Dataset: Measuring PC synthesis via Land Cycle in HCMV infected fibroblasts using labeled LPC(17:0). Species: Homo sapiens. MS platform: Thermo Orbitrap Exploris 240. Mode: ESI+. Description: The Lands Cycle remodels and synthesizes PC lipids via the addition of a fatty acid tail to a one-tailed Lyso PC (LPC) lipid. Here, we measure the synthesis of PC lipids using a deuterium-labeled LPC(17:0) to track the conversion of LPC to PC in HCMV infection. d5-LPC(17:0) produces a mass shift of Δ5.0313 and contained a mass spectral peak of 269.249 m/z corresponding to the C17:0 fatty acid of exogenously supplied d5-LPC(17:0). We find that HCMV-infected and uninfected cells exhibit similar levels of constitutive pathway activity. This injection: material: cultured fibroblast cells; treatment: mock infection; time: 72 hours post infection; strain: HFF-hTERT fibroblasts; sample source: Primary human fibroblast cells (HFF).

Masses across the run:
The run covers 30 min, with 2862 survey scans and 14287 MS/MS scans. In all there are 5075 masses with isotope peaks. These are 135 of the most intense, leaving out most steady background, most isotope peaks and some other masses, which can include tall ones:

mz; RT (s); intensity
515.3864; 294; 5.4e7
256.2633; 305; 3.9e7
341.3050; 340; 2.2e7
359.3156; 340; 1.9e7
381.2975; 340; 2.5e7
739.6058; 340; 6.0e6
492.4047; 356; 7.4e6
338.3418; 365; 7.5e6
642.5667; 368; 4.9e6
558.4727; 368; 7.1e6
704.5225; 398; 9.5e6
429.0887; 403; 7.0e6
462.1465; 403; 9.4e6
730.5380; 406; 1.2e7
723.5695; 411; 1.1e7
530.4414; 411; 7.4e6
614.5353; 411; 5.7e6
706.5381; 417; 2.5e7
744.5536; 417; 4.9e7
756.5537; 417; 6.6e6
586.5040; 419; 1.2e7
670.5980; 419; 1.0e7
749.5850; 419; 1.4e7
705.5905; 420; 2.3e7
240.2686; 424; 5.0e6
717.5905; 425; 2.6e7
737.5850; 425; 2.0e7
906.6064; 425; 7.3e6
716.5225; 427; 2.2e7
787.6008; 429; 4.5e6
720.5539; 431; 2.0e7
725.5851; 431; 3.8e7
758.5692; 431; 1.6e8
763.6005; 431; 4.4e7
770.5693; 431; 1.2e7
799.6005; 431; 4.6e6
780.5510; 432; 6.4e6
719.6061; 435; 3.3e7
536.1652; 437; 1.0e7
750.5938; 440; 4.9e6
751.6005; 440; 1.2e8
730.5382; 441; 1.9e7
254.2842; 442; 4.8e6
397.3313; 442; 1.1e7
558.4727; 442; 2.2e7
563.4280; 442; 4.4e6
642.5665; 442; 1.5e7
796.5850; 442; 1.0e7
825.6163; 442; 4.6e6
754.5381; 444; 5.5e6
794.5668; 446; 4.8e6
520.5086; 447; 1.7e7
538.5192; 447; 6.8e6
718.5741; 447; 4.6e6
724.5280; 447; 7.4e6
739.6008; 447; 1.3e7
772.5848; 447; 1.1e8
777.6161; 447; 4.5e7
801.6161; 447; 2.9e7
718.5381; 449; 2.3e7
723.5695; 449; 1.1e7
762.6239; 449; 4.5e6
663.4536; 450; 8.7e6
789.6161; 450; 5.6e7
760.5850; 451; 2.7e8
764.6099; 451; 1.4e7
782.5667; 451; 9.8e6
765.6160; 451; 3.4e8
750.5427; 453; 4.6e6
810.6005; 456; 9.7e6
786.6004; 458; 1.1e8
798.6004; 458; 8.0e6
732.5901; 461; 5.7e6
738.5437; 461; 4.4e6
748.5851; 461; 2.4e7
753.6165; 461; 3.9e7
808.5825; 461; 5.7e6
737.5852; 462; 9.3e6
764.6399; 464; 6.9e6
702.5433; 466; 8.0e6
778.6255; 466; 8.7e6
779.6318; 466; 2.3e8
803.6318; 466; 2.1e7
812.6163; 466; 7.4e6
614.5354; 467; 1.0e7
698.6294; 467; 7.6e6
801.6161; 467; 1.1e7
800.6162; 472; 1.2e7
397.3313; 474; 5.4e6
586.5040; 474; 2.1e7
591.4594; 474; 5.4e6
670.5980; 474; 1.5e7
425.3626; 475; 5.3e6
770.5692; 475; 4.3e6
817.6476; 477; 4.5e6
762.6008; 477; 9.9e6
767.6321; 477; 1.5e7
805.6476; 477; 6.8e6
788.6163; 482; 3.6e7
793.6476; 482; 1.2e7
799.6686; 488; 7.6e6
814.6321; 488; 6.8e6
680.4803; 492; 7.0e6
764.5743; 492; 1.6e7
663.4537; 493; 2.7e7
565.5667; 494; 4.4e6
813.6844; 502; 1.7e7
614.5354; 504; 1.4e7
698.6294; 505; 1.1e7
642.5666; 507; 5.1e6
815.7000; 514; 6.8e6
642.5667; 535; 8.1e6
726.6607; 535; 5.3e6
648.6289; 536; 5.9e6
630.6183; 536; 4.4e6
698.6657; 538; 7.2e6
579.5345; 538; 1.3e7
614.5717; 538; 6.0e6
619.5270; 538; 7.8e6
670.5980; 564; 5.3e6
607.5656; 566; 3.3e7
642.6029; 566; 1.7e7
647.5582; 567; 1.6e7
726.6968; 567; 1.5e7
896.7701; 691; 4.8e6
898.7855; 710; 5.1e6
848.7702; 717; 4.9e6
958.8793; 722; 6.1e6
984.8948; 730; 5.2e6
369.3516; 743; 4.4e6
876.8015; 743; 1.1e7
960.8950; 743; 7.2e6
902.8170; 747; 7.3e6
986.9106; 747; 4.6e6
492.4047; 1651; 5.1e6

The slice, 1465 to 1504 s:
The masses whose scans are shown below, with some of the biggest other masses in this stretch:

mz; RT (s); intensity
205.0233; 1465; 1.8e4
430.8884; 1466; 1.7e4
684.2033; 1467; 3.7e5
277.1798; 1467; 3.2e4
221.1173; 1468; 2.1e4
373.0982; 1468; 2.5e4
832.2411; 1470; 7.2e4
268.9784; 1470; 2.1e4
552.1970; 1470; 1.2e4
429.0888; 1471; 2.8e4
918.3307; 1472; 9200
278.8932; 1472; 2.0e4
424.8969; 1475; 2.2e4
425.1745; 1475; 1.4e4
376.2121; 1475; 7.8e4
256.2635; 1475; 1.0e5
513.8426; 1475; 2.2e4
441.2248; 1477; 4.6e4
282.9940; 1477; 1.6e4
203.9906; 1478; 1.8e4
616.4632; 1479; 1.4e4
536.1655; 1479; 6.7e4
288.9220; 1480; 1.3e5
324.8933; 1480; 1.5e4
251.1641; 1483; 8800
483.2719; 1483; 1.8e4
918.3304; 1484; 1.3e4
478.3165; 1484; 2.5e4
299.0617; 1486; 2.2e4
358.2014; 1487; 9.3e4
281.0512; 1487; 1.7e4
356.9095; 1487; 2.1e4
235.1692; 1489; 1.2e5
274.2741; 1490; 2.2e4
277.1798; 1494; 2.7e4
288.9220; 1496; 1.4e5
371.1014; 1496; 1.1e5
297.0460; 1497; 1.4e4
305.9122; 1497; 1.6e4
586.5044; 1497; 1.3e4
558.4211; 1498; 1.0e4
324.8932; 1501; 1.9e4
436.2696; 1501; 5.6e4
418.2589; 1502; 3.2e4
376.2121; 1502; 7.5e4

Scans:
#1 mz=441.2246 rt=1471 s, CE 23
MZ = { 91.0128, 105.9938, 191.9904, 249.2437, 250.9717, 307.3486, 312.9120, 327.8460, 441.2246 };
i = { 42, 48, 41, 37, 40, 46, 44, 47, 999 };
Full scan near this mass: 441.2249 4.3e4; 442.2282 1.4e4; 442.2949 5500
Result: Ion formula probably C24H34NaO6+. A better scan would help confirm this.

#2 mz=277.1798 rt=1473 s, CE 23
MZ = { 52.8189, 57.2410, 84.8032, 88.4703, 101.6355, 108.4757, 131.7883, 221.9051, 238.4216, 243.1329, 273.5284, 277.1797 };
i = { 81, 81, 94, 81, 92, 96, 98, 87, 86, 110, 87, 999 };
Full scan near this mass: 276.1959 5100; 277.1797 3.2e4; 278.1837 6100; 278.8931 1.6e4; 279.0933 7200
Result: Ion formula probably C17H25O3+. A better scan would help confirm this.

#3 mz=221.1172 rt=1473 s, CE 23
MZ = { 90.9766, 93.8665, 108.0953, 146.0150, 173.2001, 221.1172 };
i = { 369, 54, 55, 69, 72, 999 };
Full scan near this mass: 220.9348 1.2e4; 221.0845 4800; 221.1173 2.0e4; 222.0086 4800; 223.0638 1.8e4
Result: Ion formula probably C13H17O3+. May be an in-source fragment.

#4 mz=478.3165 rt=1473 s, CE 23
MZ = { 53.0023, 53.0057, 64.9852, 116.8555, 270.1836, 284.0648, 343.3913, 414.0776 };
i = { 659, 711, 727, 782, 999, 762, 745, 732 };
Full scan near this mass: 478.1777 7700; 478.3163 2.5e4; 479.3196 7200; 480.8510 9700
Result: Ion formula probably C27H44NO6+. A better scan would help confirm this. Much of the strong signal is not assigned to this ion.

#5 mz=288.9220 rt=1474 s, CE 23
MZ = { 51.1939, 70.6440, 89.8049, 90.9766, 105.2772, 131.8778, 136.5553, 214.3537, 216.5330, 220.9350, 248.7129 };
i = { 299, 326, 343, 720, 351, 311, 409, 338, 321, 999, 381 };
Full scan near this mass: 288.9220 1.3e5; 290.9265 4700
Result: Reads as inorganic or metal-containing ion. A better scan would help confirm this. Confidence 0.78.

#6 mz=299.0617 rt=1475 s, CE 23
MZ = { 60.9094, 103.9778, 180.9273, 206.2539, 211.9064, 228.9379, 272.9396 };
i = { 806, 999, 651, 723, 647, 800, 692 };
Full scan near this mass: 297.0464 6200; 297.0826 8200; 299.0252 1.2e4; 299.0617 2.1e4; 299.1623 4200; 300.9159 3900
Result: Reads as inorganic or metal-containing ion. Confidence 0.65.

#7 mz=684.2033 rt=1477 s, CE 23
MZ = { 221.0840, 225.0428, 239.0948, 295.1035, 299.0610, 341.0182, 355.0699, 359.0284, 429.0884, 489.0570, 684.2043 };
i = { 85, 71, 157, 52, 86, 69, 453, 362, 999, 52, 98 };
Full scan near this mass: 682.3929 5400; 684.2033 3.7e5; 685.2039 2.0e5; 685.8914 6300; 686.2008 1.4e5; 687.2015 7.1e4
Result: Reads as siloxane background ion. Confidence 0.95.

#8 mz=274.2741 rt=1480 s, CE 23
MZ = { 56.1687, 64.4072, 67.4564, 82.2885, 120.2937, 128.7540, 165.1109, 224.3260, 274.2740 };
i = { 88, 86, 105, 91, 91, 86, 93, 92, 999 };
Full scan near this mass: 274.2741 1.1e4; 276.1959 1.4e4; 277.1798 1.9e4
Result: Ion formula probably C16H36NO2+. A better scan would help confirm this.

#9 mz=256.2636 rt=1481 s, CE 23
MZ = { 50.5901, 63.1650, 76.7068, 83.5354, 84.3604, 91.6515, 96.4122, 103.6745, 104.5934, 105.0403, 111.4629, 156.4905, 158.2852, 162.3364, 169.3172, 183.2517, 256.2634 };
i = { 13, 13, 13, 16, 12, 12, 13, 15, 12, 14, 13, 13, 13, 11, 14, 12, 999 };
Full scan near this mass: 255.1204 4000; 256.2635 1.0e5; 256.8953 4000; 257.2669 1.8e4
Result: Ion formula probably C16H34NO+. A better scan would help confirm this.

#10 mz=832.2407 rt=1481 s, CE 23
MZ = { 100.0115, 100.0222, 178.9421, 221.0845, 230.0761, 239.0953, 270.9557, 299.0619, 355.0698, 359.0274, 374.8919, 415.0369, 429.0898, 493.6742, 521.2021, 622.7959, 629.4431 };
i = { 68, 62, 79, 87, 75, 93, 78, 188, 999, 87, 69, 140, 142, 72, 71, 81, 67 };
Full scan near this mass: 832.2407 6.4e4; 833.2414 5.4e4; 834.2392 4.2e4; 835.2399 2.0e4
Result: Reads as siloxane background ion. A better scan would help confirm this. Confidence 0.93.

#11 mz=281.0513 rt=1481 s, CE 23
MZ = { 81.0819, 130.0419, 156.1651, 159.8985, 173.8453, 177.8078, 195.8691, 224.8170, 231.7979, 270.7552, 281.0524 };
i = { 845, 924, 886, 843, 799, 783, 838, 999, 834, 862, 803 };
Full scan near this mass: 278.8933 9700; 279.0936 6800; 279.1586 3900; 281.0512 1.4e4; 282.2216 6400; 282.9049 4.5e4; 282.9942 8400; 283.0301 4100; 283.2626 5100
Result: Reads as inorganic or metal-containing ion. Confidence 0.65.

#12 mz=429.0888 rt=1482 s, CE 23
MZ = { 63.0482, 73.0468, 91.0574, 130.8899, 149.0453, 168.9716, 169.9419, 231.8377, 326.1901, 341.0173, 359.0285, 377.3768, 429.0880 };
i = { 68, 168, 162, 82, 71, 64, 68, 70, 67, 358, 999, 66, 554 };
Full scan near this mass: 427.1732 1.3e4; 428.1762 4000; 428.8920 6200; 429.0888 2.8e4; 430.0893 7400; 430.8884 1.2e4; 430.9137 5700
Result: Reads as siloxane background ion. Confidence 0.95.

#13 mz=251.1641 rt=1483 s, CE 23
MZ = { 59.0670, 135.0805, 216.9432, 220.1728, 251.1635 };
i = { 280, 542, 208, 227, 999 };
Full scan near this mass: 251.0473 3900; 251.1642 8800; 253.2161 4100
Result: Ion formula C15H23O3+; adduct and structure open.

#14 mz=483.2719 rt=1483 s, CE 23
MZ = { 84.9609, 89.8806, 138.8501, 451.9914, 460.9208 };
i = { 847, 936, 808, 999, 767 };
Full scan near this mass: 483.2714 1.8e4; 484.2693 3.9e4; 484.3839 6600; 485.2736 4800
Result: Ion formula probably C27H40NaO6+. This ion alone may not settle the call. Much of the strong signal is not assigned to this ion.

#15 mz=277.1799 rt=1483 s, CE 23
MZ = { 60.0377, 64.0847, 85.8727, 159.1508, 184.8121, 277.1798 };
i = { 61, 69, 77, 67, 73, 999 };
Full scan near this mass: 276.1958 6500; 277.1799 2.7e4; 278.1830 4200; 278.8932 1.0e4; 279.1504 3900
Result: Ion formula probably C17H25O3+. A better scan would help confirm this.

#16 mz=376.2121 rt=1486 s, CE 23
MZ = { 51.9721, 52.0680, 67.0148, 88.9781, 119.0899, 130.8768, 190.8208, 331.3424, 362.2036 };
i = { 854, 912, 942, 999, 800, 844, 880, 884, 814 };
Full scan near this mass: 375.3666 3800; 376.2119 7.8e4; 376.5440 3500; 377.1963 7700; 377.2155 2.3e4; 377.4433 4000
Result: Ion formula probably C21H30NO5+. A better scan would help confirm this. Much of the strong signal is not assigned to this ion.

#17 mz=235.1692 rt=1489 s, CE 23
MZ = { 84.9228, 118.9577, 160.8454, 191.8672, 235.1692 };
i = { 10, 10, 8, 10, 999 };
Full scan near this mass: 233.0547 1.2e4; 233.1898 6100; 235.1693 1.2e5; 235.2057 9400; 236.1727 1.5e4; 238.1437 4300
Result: Ion formula probably C15H23O2+.

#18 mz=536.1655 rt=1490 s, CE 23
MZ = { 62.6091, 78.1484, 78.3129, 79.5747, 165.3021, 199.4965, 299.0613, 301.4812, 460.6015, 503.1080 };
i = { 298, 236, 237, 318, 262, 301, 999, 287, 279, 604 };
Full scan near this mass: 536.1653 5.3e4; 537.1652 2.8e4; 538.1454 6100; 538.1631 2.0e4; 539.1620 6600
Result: Reads as siloxane background ion. A better scan would help confirm this. Confidence 0.93.

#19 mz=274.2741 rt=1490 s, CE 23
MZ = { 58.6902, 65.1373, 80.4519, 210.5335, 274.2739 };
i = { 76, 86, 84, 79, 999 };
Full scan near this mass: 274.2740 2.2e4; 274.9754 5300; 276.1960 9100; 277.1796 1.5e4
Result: Ion formula probably C16H36NO2+. A better scan would help confirm this.

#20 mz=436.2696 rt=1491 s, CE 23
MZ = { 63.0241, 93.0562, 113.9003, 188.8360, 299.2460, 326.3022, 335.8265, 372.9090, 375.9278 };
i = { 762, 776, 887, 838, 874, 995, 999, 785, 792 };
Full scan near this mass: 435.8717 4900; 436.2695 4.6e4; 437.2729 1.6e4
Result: Ion formula probably C24H38NO6+. A better scan would help confirm this. Much of the strong signal is not assigned to this ion.

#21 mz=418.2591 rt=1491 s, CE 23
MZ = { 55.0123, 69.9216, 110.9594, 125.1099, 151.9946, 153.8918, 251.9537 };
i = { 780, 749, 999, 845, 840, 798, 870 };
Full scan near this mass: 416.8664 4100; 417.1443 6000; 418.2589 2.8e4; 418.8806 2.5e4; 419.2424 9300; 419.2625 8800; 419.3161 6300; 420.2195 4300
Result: Ion formula probably C24H36NO5+. This ion alone may not settle the call. Much of the strong signal is not assigned to this ion.

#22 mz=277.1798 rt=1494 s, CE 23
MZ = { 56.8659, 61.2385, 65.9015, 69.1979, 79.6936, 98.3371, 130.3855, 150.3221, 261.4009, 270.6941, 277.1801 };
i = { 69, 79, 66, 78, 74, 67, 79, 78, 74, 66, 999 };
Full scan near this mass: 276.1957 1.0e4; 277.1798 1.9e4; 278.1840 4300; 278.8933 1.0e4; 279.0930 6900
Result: Ion formula probably C17H25O3+. A better scan would help confirm this.

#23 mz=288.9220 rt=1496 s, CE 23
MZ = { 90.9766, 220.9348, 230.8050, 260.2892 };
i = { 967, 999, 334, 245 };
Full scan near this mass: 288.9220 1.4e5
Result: Reads as inorganic or metal-containing ion. Confidence 0.65.

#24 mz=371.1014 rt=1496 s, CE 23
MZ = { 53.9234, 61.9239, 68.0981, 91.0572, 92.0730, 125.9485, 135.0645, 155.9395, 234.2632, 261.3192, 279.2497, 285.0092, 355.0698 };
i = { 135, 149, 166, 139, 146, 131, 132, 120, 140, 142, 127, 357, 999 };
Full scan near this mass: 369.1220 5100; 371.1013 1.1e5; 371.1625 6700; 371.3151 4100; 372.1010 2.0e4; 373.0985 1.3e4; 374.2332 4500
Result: Reads as siloxane background ion. A better scan would help confirm this. Confidence 0.93.

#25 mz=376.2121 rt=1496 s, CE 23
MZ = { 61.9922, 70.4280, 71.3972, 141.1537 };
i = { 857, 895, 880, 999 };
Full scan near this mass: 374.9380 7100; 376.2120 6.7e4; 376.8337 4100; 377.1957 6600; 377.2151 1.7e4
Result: Ion formula probably C21H30NO5+. A better scan would help confirm this. Much of the strong signal is not assigned to this ion.

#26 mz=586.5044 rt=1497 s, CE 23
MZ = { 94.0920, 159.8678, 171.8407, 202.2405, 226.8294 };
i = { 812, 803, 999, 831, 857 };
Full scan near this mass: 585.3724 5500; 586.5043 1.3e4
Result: Reads as inorganic or metal-containing ion. Confidence 0.65.

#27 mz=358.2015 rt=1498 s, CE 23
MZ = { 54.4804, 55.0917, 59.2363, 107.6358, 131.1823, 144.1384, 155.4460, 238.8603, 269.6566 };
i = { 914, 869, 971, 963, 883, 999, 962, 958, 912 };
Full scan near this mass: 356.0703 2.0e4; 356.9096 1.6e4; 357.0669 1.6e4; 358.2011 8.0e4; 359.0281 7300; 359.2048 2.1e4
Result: Ion formula probably C21H28NO4+. A better scan would help confirm this. Much of the strong signal is not assigned to this ion.

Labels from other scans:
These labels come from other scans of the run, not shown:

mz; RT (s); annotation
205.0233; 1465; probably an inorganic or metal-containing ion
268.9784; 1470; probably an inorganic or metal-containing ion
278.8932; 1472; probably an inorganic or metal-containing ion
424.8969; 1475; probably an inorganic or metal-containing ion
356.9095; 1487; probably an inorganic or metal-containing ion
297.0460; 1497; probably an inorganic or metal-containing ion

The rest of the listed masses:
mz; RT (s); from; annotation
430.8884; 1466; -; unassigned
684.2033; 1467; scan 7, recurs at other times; probably a siloxane background ion (perhaps background, or a peak's tail)
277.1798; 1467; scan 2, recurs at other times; tentatively C17H25O3+ (perhaps background, or a peak's tail)
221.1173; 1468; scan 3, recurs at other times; tentatively C13H17O3+ (perhaps background, or a peak's tail)
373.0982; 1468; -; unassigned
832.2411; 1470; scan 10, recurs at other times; probably a siloxane background ion (perhaps background, or a peak's tail)
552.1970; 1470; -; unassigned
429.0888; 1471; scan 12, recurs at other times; probably a siloxane background ion (perhaps background, or a peak's tail)
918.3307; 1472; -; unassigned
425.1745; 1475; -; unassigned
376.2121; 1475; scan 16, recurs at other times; tentatively C21H30NO5+ (the spectrum may be mixed) (perhaps background, or a peak's tail)
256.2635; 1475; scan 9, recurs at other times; tentatively C16H34NO+ (perhaps background, or a peak's tail)
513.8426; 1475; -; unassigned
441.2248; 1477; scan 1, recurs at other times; tentatively C24H34NaO6+ (perhaps background, or a peak's tail)
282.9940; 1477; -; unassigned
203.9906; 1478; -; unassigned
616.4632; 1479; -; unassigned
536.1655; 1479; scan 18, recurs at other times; probably a siloxane background ion (perhaps background, or a peak's tail)
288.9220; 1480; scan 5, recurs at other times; probably an inorganic or metal-containing ion (perhaps background, or a peak's tail)
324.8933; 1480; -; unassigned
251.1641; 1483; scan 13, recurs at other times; probably C15H23O3+ (perhaps background, or a peak's tail)
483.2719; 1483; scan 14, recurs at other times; tentatively C27H40NaO6+ (the spectrum may be mixed) (perhaps background, or a peak's tail)
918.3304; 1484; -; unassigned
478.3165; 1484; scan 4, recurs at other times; tentatively C27H44NO6+ (the spectrum may be mixed) (perhaps background, or a peak's tail)
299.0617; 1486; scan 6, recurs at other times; probably an inorganic or metal-containing ion (perhaps background, or a peak's tail)
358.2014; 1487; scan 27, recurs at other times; tentatively C21H28NO4+ (the spectrum may be mixed) (perhaps background, or a peak's tail)
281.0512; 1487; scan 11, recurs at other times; probably an inorganic or metal-containing ion (perhaps background, or a peak's tail)
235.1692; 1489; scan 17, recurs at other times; tentatively C15H23O2+ (perhaps background, or a peak's tail)
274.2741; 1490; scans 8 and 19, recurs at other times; tentatively C16H36NO2+ (perhaps background, or a peak's tail)
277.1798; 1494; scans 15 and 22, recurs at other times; tentatively C17H25O3+ (perhaps background, or a peak's tail)
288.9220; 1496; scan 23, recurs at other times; probably an inorganic or metal-containing ion (perhaps background, or a peak's tail)
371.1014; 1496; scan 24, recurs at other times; probably a siloxane background ion (perhaps background, or a peak's tail)
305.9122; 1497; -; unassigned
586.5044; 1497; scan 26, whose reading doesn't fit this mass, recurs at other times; unassigned (perhaps background, or a peak's tail)
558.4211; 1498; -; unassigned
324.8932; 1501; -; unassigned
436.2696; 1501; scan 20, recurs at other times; tentatively C24H38NO6+ (the spectrum may be mixed) (perhaps background, or a peak's tail)
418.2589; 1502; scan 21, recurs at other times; tentatively C24H36NO5+ (the spectrum may be mixed) (perhaps background, or a peak's tail)
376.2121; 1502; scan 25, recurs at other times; tentatively C21H30NO5+ (the spectrum may be mixed) (perhaps background, or a peak's tail)